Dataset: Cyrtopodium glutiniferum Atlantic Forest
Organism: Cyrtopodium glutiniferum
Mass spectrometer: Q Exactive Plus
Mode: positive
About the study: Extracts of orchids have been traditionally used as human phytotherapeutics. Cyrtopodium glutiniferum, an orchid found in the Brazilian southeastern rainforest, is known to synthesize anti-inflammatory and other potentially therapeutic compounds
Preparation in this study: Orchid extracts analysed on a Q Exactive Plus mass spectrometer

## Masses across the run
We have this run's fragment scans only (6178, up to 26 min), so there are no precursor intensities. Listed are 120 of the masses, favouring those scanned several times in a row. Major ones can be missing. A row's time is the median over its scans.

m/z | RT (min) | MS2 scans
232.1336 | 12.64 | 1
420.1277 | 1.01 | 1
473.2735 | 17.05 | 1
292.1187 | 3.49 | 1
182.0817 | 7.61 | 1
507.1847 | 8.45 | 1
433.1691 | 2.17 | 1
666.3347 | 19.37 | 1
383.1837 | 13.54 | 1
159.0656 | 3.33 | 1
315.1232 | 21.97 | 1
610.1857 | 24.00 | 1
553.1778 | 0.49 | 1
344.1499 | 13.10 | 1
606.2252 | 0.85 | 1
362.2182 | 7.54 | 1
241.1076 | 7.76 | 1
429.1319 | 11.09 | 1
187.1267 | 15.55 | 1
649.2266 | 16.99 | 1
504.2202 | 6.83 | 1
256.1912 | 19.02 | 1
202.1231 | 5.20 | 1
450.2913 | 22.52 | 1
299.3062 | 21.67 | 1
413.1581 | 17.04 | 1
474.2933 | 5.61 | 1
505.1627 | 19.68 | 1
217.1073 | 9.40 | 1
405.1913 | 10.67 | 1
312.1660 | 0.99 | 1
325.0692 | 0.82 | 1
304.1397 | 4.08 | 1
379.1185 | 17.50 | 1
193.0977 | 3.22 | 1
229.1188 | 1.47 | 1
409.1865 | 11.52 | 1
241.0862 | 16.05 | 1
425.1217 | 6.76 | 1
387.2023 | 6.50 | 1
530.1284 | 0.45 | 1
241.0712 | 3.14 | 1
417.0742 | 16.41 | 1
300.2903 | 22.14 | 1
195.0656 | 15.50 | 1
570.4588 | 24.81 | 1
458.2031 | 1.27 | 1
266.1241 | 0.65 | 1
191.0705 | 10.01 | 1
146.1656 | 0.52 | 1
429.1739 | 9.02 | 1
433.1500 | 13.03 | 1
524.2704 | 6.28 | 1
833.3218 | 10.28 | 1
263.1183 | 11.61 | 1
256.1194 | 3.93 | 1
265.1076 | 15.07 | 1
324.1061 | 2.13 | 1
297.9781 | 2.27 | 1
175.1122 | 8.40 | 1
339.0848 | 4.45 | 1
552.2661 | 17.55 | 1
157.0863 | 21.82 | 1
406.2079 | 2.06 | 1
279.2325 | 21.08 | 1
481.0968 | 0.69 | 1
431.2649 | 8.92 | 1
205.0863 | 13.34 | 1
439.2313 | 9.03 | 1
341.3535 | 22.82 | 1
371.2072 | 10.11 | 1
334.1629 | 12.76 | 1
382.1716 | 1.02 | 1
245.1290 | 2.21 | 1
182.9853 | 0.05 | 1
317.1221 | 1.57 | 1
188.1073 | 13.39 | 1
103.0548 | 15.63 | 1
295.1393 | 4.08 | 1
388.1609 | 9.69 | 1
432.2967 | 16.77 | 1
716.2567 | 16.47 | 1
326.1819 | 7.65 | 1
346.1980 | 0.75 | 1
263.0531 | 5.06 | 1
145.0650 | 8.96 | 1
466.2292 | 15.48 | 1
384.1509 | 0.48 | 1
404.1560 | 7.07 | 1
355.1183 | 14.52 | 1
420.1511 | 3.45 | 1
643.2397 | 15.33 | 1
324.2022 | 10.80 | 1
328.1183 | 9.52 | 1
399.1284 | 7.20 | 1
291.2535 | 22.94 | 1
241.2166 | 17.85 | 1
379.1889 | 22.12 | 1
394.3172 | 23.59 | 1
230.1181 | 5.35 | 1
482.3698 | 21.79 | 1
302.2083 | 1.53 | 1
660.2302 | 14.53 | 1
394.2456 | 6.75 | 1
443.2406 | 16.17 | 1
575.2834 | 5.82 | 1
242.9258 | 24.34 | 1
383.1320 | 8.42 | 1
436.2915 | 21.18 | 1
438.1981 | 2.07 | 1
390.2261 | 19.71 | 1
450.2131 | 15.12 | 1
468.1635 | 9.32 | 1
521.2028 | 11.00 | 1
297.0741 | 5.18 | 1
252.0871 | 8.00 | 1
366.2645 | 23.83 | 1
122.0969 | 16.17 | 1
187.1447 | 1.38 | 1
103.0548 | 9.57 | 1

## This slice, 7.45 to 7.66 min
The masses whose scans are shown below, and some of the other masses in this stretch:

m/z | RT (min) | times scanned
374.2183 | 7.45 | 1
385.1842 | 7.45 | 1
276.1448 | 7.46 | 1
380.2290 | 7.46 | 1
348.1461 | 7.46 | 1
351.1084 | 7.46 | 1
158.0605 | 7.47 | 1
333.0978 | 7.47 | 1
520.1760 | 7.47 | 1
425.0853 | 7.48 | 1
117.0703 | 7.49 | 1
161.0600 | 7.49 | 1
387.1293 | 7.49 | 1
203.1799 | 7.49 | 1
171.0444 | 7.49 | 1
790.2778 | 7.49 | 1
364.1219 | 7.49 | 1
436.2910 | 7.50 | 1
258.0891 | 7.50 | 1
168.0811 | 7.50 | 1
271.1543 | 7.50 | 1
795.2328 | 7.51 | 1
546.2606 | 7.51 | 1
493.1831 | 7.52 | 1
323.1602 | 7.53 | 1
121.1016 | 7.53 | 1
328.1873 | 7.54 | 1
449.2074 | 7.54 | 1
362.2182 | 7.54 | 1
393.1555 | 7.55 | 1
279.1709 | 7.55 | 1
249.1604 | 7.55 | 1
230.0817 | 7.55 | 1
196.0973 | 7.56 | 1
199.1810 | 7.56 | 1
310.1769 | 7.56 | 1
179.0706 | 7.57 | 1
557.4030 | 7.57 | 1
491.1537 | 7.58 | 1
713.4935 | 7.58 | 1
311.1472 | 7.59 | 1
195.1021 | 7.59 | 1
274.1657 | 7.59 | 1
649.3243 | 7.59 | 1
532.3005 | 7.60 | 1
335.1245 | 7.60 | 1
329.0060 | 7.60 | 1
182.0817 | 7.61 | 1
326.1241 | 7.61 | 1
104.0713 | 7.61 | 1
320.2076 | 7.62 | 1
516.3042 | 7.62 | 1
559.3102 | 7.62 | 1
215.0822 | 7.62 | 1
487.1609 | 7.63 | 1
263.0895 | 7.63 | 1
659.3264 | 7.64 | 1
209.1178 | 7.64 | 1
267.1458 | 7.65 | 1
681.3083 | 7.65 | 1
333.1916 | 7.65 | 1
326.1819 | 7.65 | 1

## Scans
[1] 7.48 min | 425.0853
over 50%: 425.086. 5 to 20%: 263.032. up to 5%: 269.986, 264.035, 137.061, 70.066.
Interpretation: C17H22KO10+; most likely C17H22O10 as [M+K]+. No structure assigned. Another ion of the same compound would help confirm this.
Fragment ions:
137.061 = C8H9O2+
263.032 = C11H12KO5+ (C6H10O5 lost)
425.086 = C17H22KO10+ precursor

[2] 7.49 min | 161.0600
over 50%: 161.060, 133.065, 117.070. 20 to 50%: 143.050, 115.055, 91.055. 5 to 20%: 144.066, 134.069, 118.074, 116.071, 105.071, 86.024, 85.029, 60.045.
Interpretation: C10H9O2+; most likely C10H8O2 as [M+H]+. No structure assigned.
Fragment ions:
85.029 = C4H5O2+ (C6H4 lost)
91.055 = C7H7+ (C3H2O2 lost)
105.071 = C8H9+ (C2O2 lost)
115.055 = C9H7+ (CH2O2 lost)
117.070 = C9H9+ (CO2 lost)
133.065 = C9H9O+ (CO lost)
143.050 = C10H7O+ (H2O lost)
161.060 = C10H9O2+ precursor

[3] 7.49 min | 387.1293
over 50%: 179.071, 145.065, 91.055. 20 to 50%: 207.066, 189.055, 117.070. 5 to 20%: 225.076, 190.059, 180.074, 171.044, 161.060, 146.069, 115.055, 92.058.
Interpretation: Comes out with scan 1, and the two masses fit one molecule, C17H22O10, as [M+K]+ there and [M+H]+ here. The ion is then C17H23O10+.
Fragment ions:
91.055 = C7H7+
115.055 = C9H7+
117.070 = C9H9+
145.065 = C10H9O+
161.060 = C10H9O2+
171.044 = C11H7O2+
179.071 = C10H11O3+
189.055 = C11H9O3+ (C6H14O7 lost)
207.066 = C11H11O4+ (C6H12O6 lost)
225.076 = C11H13O5+ (C6H10O5 lost)

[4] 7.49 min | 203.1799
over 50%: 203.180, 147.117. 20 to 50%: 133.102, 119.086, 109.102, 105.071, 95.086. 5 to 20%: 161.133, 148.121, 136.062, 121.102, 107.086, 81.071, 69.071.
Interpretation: Composition C15H23+; not identified further.
Fragment ions:
69.071 = C5H9+ (C10H14 lost)
81.071 = C6H9+ (C9H14 lost)
95.086 = C7H11+ (C8H12 lost)
105.071 = C8H9+ (C7H14 lost)
107.086 = C8H11+ (C7H12 lost)
109.102 = C8H13+ (C7H10 lost)
119.086 = C9H11+ (C6H12 lost)
121.102 = C9H13+ (C6H10 lost)
133.102 = C10H13+ (C5H10 lost)
147.117 = C11H15+ (C4H8 lost)
161.133 = C12H17+ (C3H6 lost)
203.180 = C15H23+ precursor

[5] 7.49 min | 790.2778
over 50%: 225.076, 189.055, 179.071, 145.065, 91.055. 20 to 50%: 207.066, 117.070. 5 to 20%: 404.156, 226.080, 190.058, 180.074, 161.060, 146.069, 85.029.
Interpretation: C34H48NO20+; most likely C17H22O10 as [2M+NH4]+. No structure assigned. Another ion of the same compound would help confirm this.
Fragment ions:
85.029 = C4H5O2+
91.055 = C7H7+
117.070 = C9H9+
145.065 = C10H9O+
161.060 = C10H9O2+
179.071 = C10H11O3+
189.055 = C11H9O3+
207.066 = C11H11O4+
225.076 = C11H13O5+
404.156 = C17H26NO10+

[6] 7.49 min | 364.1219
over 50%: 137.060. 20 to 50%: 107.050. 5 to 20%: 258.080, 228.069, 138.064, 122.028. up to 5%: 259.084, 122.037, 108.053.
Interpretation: C18H22NO5S+; most likely C18H21NO5S as [M+H]+. No structure assigned.
Fragment ions:
107.050 = C7H7O+
122.028 = C3H8NO2S+
137.060 = C8H9O2+
228.069 = C10H14NO3S+ (C8H8O2 lost)
258.080 = C11H16NO4S+ (C7H6O lost)

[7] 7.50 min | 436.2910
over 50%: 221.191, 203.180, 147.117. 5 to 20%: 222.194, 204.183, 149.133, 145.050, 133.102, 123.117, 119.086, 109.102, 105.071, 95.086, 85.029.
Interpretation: C21H42NO8+; most likely C21H38O8 as [M+NH4]+. No structure assigned. Class: Prenol lipids.
Fragment ions:
85.029 = C4H5O2+
95.086 = C7H11+
105.071 = C8H9+
109.102 = C8H13+
119.086 = C9H11+
123.117 = C9H15+
133.102 = C10H13+
145.050 = C6H9O4+
147.117 = C11H15+
149.133 = C11H17+
203.180 = C15H23+
221.191 = C15H25O+

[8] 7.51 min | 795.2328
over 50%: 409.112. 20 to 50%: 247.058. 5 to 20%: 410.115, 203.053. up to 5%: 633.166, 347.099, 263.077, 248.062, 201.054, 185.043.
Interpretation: Appears at about the same time as scan 1, and together they fit one molecule, C17H22O10, as [M+K]+ there and [2M+Na]+ here. The ion is then C34H44NaO20+.
Fragment ions:
203.053 = C6H12NaO6+
247.058 = C11H12NaO5+
409.112 = C17H22NaO10+

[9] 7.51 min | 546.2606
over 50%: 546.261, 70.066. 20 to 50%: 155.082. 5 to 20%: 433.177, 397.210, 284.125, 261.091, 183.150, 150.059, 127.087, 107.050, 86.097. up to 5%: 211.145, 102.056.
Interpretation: C23H40N5O8S+; most likely C23H39N5O8S as [M+H]+. No structure assigned. Class: Polypeptides.
Fragment ions:
70.066 = C4H8N+
86.097 = C5H12N+
102.056 = C4H8NO2+
107.050 = C7H7O+
127.087 = C6H11N2O+
150.059 = C5H12NO2S+
155.082 = C7H11N2O2+
183.150 = C10H19N2O+
211.145 = C11H19N2O2+
284.125 = C12H18N3O5+
397.210 = C18H29N4O6+ (C5H11NO2S lost)
433.177 = C17H29N4O7S+ (C6H11NO lost)
546.261 = C23H40N5O8S+ precursor

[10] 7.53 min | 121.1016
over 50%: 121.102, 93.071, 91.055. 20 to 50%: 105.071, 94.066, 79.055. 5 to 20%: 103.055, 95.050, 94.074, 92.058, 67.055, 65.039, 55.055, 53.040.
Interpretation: Composition C9H13+; not identified further.
Fragment ions:
53.040 = C4H5+ (C5H8 lost)
55.055 = C4H7+ (C5H6 lost)
65.039 = C5H5+ (C4H8 lost)
67.055 = C5H7+ (C4H6 lost)
79.055 = C6H7+ (C3H6 lost)
91.055 = C7H7+ (C2H6 lost)
93.071 = C7H9+ (C2H4 lost)
105.071 = C8H9+ (CH4 lost)
121.102 = C9H13+ precursor

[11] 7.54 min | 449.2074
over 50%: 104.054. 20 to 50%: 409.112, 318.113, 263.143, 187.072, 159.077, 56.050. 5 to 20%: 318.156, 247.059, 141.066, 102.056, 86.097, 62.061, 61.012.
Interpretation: C18H33N4O7S+; most likely C18H32N4O7S as [M+H]+. No structure assigned.
Fragment ions:
56.050 = C3H6N+
61.012 = C2H5S+
62.061 = C2H8NO+
86.097 = C5H12N+
102.056 = C4H8NO2+
104.054 = C4H10NS+
141.066 = C6H9N2O2+
159.077 = C6H11N2O3+
187.072 = C7H11N2O4+
263.143 = C11H23N2O3S+ (C7H10N2O4 lost)
318.113 = C12H20N3O5S+ (C6H13NO2 lost)
318.156 = C14H24NO7+ (C4H9N3S lost)

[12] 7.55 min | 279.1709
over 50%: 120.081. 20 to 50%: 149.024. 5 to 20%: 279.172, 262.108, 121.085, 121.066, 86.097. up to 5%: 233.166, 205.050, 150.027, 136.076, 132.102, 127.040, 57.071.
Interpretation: C15H23N2O3+; most likely C15H22N2O3 as [M+H]+. No structure assigned.
Fragment ions:
86.097 = C5H12N+ (C10H11NO3 lost)
120.081 = C8H10N+ (C7H13NO3 lost)
121.066 = C8H9O+ (C7H14N2O2 lost)
149.024 = C8H5O3+ (C7H18N2 lost)
279.172 = C15H23N2O3+ precursor

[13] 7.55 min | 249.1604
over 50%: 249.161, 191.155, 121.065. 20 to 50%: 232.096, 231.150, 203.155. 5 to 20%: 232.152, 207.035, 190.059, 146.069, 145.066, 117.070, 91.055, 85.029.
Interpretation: Composition C14H21N2O2+; not identified further.
Fragment ions:
85.029 = C4H5O2+ (C10H16N2 lost)
91.055 = C7H7+ (C7H14N2O2 lost)
117.070 = C9H9+ (C5H12N2O2 lost)
121.065 = C8H9O+ (C6H12N2O lost)
145.066 = C10H9O+ (C4H12N2O lost)
191.155 = C12H19N2+ (C2H2O2 lost)
203.155 = C13H19N2+ (CH2O2 lost)
231.150 = C14H19N2O+ (H2O lost)
249.161 = C14H21N2O2+ precursor

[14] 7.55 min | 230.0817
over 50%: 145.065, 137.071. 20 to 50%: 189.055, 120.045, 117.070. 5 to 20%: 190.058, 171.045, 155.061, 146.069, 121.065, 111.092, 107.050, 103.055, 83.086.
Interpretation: Composition C13H12NO3+; not identified further. Another ion of the same compound would help confirm this.
Fragment ions:
103.055 = C8H7+ (C5H5NO3 lost)
107.050 = C7H7O+ (C6H5NO2 lost)
117.070 = C9H9+ (C4H3NO3 lost)
120.045 = C7H6NO+ (C6H6O2 lost)
121.065 = C8H9O+ (C5H3NO2 lost)
145.065 = C10H9O+ (C3H3NO2 lost)
171.045 = C11H7O2+ (C2H5NO lost)
189.055 = C11H9O3+ (C2H3N lost)

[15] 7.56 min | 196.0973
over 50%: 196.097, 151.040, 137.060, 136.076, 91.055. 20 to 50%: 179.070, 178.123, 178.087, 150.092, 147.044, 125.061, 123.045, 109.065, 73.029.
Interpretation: C10H14NO3+; most likely C10H13NO3 as [M+H]+. No structure assigned.
Chance of each structure for C10H13NO3 [M+H]+:
0.44 Tyrosine methyl ester, COC(=O)C(N)Cc1ccc(O)cc1
0.04 2-(ethylamino)-2-(4-hydroxyphenyl)acetic acid, CCNC(C(=O)O)c1ccc(O)cc1
0.52 not listed
Fragment ions:
73.029 = C3H5O2+ (C7H9NO lost)
91.055 = C7H7+ (C3H7NO3 lost)
109.065 = C7H9O+ (C3H5NO2 lost)
123.045 = C7H7O2+ (C3H7NO lost)
125.061 = C7H9O2+ (C3H5NO lost)
136.076 = C8H10NO+ (C2H4O2 lost)
137.060 = C8H9O2+ (C2H5NO lost)
147.044 = C9H7O2+
150.092 = C9H12NO+ (CH2O2 lost)
151.040 = C8H7O3+ (C2H7N lost)
178.087 = C10H12NO2+ (H2O lost)
196.097 = C10H14NO3+ precursor

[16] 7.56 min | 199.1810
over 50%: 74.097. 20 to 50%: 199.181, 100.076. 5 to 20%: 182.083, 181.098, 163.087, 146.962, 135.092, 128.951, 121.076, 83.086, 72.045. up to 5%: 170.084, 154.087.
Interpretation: C11H23N2O+; most likely C11H22N2O as [M+H]+. No structure assigned. Class: Organic carbonic acids and derivatives.
Chance of each structure for C11H22N2O [M+H]+:
0.16 3-cyclohexyl-1,1-diethylurea, CCN(CC)C(=O)NC1CCCCC1
0.05 3-(cyclopentylmethyl)-1,1-diethylurea, CCN(CC)C(=O)NCC1CCCC1
0.79 not listed
Fragment ions:
72.045 = C3H6NO+ (C8H17N lost)
74.097 = C4H12N+ (C7H11NO lost)
83.086 = C6H11+ (C5H12N2O lost)
100.076 = C5H10NO+ (C6H13N lost)
199.181 = C11H23N2O+ precursor

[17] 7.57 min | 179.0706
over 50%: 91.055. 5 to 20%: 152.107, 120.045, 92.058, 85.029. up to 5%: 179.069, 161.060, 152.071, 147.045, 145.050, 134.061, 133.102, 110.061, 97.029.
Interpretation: Composition C10H11O3+; not identified further. Possibly formed in the source.
Fragment ions:
85.029 = C4H5O2+ (C6H6O lost)
91.055 = C7H7+ (C3H4O3 lost)

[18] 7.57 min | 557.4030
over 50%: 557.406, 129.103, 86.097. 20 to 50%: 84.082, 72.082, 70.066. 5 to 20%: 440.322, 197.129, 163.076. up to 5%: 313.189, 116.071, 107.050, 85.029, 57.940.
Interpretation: C27H53N6O6+; most likely C27H52N6O6 as [M+H]+. No structure assigned.
Fragment ions:
70.066 = C4H8N+
72.082 = C4H10N+
84.082 = C5H10N+
85.029 = C4H5O2+
86.097 = C5H12N+
107.050 = C7H7O+
116.071 = C5H10NO2+
129.103 = C6H13N2O+
163.076 = C10H11O2+
197.129 = C10H17N2O2+
313.189 = C14H25N4O4+
557.406 = C27H53N6O6+ precursor

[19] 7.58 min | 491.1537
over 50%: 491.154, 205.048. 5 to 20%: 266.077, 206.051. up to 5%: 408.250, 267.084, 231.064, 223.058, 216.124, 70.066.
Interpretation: C22H28NaO11+; most likely C22H28O11 as [M+Na]+. No structure assigned.
Chance of each structure for C22H28O11 [M+Na]+:
0.19 COc1cc(C(=O)C(CO)Oc2c(OC)cc(C(O)C(O)CO)cc2OC)cc(OC)c1O (in silico)
0.81 not listed
Fragment ions:
205.048 = C9H10NaO4+
491.154 = C22H28NaO11+ precursor

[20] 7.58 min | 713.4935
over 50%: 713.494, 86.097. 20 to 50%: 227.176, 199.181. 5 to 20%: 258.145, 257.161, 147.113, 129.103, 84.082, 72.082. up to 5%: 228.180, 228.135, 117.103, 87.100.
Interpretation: Composition C34H65N8O8+; not identified further.
Fragment ions:
72.082 = C4H10N+
84.082 = C5H10N+
86.097 = C5H12N+
117.103 = C5H13N2O+
129.103 = C6H13N2O+
147.113 = C6H15N2O2+
199.181 = C11H23N2O+
227.176 = C12H23N2O2+
228.135 = C10H18N3O3+
257.161 = C11H21N4O3+
258.145 = C9H18N6O3+•
713.494 = C34H65N8O8+ precursor

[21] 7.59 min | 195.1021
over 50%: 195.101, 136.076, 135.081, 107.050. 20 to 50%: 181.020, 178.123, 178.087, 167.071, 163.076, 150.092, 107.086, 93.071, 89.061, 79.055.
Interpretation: Composition C11H15O3+; not identified further.
Chance of each structure for C11H14O3 [M+H]+:
0.15 COC(=O)C1=CC(=O)C2CCCCC12
0.13 COC(=O)C1CC(=O)C=C2CCCC21
0.72 not listed
Fragment ions:
79.055 = C6H7+ (C5H8O3 lost)
93.071 = C7H9+ (C4H6O3 lost)
107.050 = C7H7O+ (C4H8O2 lost)
107.086 = C8H11+ (C3H4O3 lost)
135.081 = C9H11O+ (C2H4O2 lost)
163.076 = C10H11O2+ (CH4O lost)
167.071 = C9H11O3+ (C2H4 lost)
195.101 = C11H15O3+ precursor

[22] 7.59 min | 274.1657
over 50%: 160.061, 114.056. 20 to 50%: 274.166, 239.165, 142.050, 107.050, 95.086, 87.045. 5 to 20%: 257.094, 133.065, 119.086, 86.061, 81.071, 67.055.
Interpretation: C13H24NO5+; most likely C13H23NO5 as [M+H]+. No structure assigned. Class: Carboxylic acids and derivatives. A better scan would help confirm this.
Chance of each structure for C13H23NO5 [M+H]+:
0.17 CCCCCC(=O)CC(NCCCC(=O)O)C(=O)O (in silico)
0.83 not listed
Fragment ions:
67.055 = C5H7+
81.071 = C6H9+ (C7H15NO5 lost)
86.061 = C4H8NO+ (C9H16O4 lost)
87.045 = C4H7O2+ (C9H17NO3 lost)
95.086 = C7H11+ (C6H13NO5 lost)
107.050 = C7H7O+
114.056 = C5H8NO2+ (C8H16O3 lost)
119.086 = C9H11+
133.065 = C9H9O+
142.050 = C6H8NO3+ (C7H16O2 lost)
160.061 = C6H10NO4+ (C7H14O lost)
274.166 = C13H24NO5+ precursor

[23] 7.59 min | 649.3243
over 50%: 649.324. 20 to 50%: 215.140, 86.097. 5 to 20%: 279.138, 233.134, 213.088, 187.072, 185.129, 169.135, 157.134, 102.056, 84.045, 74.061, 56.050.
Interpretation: Small ions: 169.135 C9H17N2O+, 157.134 C8H17N2O+, 102.056 C4H8NO2+, 86.097 C5H12N+, 84.045 C4H6NO+, 74.061 C3H8NO+. Possible markers: 86.097 (leucine or isoleucine immonium), 84.045 (glutamate or glutamine fragment).

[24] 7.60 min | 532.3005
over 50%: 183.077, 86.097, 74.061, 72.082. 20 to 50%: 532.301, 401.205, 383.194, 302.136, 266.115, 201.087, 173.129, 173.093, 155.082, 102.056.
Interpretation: C23H42N5O9+; most likely C23H41N5O9 as [M+H]+. No structure assigned. Class: Carboxylic acids and derivatives.
Fragment ions:
72.082 = C4H10N+
74.061 = C3H8NO+
86.097 = C5H12N+
102.056 = C4H8NO2+
155.082 = C7H11N2O2+
173.093 = C7H13N2O3+
173.129 = C8H17N2O2+
183.077 = C8H11N2O3+
201.087 = C8H13N2O4+
266.115 = C12H16N3O4+
302.136 = C12H20N3O6+
383.194 = C17H27N4O6+ (C6H15NO3 lost)
401.205 = C17H29N4O7+ (C6H13NO2 lost)
532.301 = C23H42N5O9+ precursor

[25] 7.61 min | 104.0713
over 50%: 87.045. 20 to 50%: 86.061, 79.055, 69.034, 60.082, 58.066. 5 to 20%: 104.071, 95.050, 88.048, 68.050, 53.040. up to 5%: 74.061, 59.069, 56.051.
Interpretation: C4H10NO2+; most likely C4H9NO2 as [M+H]+. No structure assigned.
Chance of each structure for C4H9NO2 [M+H]+:
0.13 gamma-Aminobutyric acid, NCCCC(=O)O
0.87 not listed
Fragment ions:
58.066 = C3H8N+ (CH2O2 lost)
60.082 = C3H10N+ (CO2 lost)
68.050 = C4H6N+ (2 H2O lost)
69.034 = C4H5O+ (H2O + NH3 lost)
86.061 = C4H8NO+ (H2O lost)
87.045 = C4H7O2+ (NH3 lost)
104.071 = C4H10NO2+ precursor

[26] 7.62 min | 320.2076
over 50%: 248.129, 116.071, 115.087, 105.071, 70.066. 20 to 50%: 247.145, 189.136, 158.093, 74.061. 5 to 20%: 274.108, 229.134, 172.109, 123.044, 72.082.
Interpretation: Small ions: 172.109 C7H14N3O2+, 158.093 C6H12N3O2+, 116.071 C5H10NO2+, 115.087 C5H11N2O+, 105.071 C8H9+, 74.061 C3H8NO+, 72.082 C4H10N+.

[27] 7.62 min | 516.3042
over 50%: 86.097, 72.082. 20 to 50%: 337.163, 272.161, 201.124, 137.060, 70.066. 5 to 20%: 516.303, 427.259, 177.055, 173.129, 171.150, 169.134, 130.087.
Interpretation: Small ions: 171.150 C9H19N2O+, 169.134 C9H17N2O+, 130.087 C6H12NO2+, 86.097 C5H12N+, 70.066 C4H8N+. Possible markers: 86.097 (leucine or isoleucine immonium), 70.066 (proline immonium).

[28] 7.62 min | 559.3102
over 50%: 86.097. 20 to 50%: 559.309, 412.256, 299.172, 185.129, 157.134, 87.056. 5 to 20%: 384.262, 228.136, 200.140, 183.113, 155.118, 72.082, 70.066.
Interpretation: C24H43N6O9+; most likely C24H42N6O9 as [M+H]+. No structure assigned.
Fragment ions:
70.066 = C4H8N+
72.082 = C4H10N+
86.097 = C5H12N+
87.056 = C3H7N2O+
155.118 = C8H15N2O+
157.134 = C8H17N2O+
183.113 = C9H15N2O2+
185.129 = C9H17N2O2+
200.140 = C9H18N3O2+
228.136 = C10H18N3O3+
412.256 = C18H38NO9+ (C6H5N5 lost)
559.309 = C24H43N6O9+ precursor

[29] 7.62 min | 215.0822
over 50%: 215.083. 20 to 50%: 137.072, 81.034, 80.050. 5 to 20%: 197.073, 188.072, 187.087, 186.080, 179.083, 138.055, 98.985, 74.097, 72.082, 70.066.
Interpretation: Composition C12H11N2O2+; not identified further.
Fragment ions:
80.050 = C5H6N+ (C7H5NO2 lost)
81.034 = C5H5O+ (C7H6N2O lost)
138.055 = C7H8NO2+ (C5H3N lost)
186.080 = C11H10N2O+•
187.087 = C11H11N2O+ (CO lost)
188.072 = C11H10NO2+ (HCN lost)
197.073 = C12H9N2O+ (H2O lost)
215.083 = C12H11N2O2+ precursor

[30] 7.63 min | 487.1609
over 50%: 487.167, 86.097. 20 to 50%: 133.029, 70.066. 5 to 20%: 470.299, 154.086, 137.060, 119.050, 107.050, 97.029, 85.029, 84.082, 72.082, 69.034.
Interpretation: Small ions: 119.050 C8H7O+, 107.050 C7H7O+, 97.029 C5H5O2+, 86.097 C5H12N+, 85.029 C4H5O2+, 84.082 C5H10N+, 69.034 C4H5O+. Possible markers: 86.097 (leucine or isoleucine immonium).

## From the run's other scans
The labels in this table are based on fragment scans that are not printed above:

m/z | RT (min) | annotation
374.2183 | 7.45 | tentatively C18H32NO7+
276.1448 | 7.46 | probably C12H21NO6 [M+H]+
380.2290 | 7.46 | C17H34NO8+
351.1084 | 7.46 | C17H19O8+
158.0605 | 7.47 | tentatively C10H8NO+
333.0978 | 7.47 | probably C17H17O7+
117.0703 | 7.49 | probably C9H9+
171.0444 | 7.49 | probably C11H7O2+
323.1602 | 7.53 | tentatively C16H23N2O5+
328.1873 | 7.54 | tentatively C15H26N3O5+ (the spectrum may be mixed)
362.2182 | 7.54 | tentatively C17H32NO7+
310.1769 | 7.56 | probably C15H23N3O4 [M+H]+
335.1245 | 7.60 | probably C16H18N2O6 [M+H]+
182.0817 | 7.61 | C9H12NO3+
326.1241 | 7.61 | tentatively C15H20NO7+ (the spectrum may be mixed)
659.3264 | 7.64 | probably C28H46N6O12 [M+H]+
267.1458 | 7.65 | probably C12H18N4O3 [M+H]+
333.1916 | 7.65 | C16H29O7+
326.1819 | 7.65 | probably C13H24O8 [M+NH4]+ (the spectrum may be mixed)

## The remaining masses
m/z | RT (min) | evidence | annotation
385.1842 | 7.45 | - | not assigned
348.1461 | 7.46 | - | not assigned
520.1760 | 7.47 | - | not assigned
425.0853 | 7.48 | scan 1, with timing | probably [M+K]+ of the molecule that gives 387.1293 (C17H22O10)
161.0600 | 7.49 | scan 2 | probably C10H8O2 [M+H]+
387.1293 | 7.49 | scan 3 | probably C17H22O10 [M+H]+
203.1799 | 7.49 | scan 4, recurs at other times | C15H23+ (perhaps background, or a peak's tail)
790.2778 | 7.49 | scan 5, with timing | probably [2M+NH4]+ of the molecule that gives 387.1293 (C17H22O10)
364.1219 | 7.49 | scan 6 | probably C18H21NO5S [M+H]+
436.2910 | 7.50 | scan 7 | probably C21H38O8 [M+NH4]+
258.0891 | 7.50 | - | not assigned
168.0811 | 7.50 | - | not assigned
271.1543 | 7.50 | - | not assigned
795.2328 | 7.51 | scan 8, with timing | probably [2M+Na]+ of the molecule that gives 387.1293 (C17H22O10)
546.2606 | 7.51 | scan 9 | probably C23H39N5O8S [M+H]+
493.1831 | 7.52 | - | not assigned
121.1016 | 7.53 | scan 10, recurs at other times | C9H13+ (perhaps background, or a peak's tail)
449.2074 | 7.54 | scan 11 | probably C18H32N4O7S [M+H]+
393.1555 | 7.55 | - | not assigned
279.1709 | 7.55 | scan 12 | probably C15H22N2O3 [M+H]+
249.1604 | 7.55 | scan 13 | C14H21N2O2+
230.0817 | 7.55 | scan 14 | probably C13H12NO3+
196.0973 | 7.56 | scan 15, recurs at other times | probably C10H13NO3 [M+H]+ (perhaps background, or a peak's tail)
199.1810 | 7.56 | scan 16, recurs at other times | probably C11H22N2O [M+H]+ (perhaps background, or a peak's tail)
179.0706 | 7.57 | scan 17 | C10H11O3+
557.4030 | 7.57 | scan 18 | probably C27H52N6O6 [M+H]+
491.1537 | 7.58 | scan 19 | probably C22H28O11 [M+Na]+
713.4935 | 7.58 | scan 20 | C34H65N8O8+
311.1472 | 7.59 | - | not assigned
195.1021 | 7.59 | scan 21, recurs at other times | C11H15O3+ (perhaps background, or a peak's tail)
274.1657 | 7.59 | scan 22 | probably C13H23NO5 [M+H]+
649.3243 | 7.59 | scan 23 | not assigned
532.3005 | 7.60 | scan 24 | probably C23H41N5O9 [M+H]+
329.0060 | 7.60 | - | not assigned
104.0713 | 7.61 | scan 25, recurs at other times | probably C4H9NO2 [M+H]+ (perhaps background, or a peak's tail)
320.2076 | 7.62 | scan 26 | not assigned
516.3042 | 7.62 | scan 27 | not assigned
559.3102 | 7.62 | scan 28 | probably C24H42N6O9 [M+H]+
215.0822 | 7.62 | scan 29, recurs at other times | C12H11N2O2+ (perhaps background, or a peak's tail)
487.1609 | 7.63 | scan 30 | not assigned
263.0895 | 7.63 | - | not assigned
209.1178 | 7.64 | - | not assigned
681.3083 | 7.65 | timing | probably [M+Na]+ of the molecule that gives 659.3264 (C28H46N6O12)

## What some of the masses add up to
- At 7.49 min, 4 masses probably come from one molecule, C17H22O10: 387.1293 [M+H]+, 425.0853 [M+K]+, 795.2328 [2M+Na]+ and 790.2778 [2M+NH4]+.
- At 7.64 min, 2 masses probably come from one molecule, C28H46N6O12: 659.3264 [M+H]+ and 681.3083 [M+Na]+.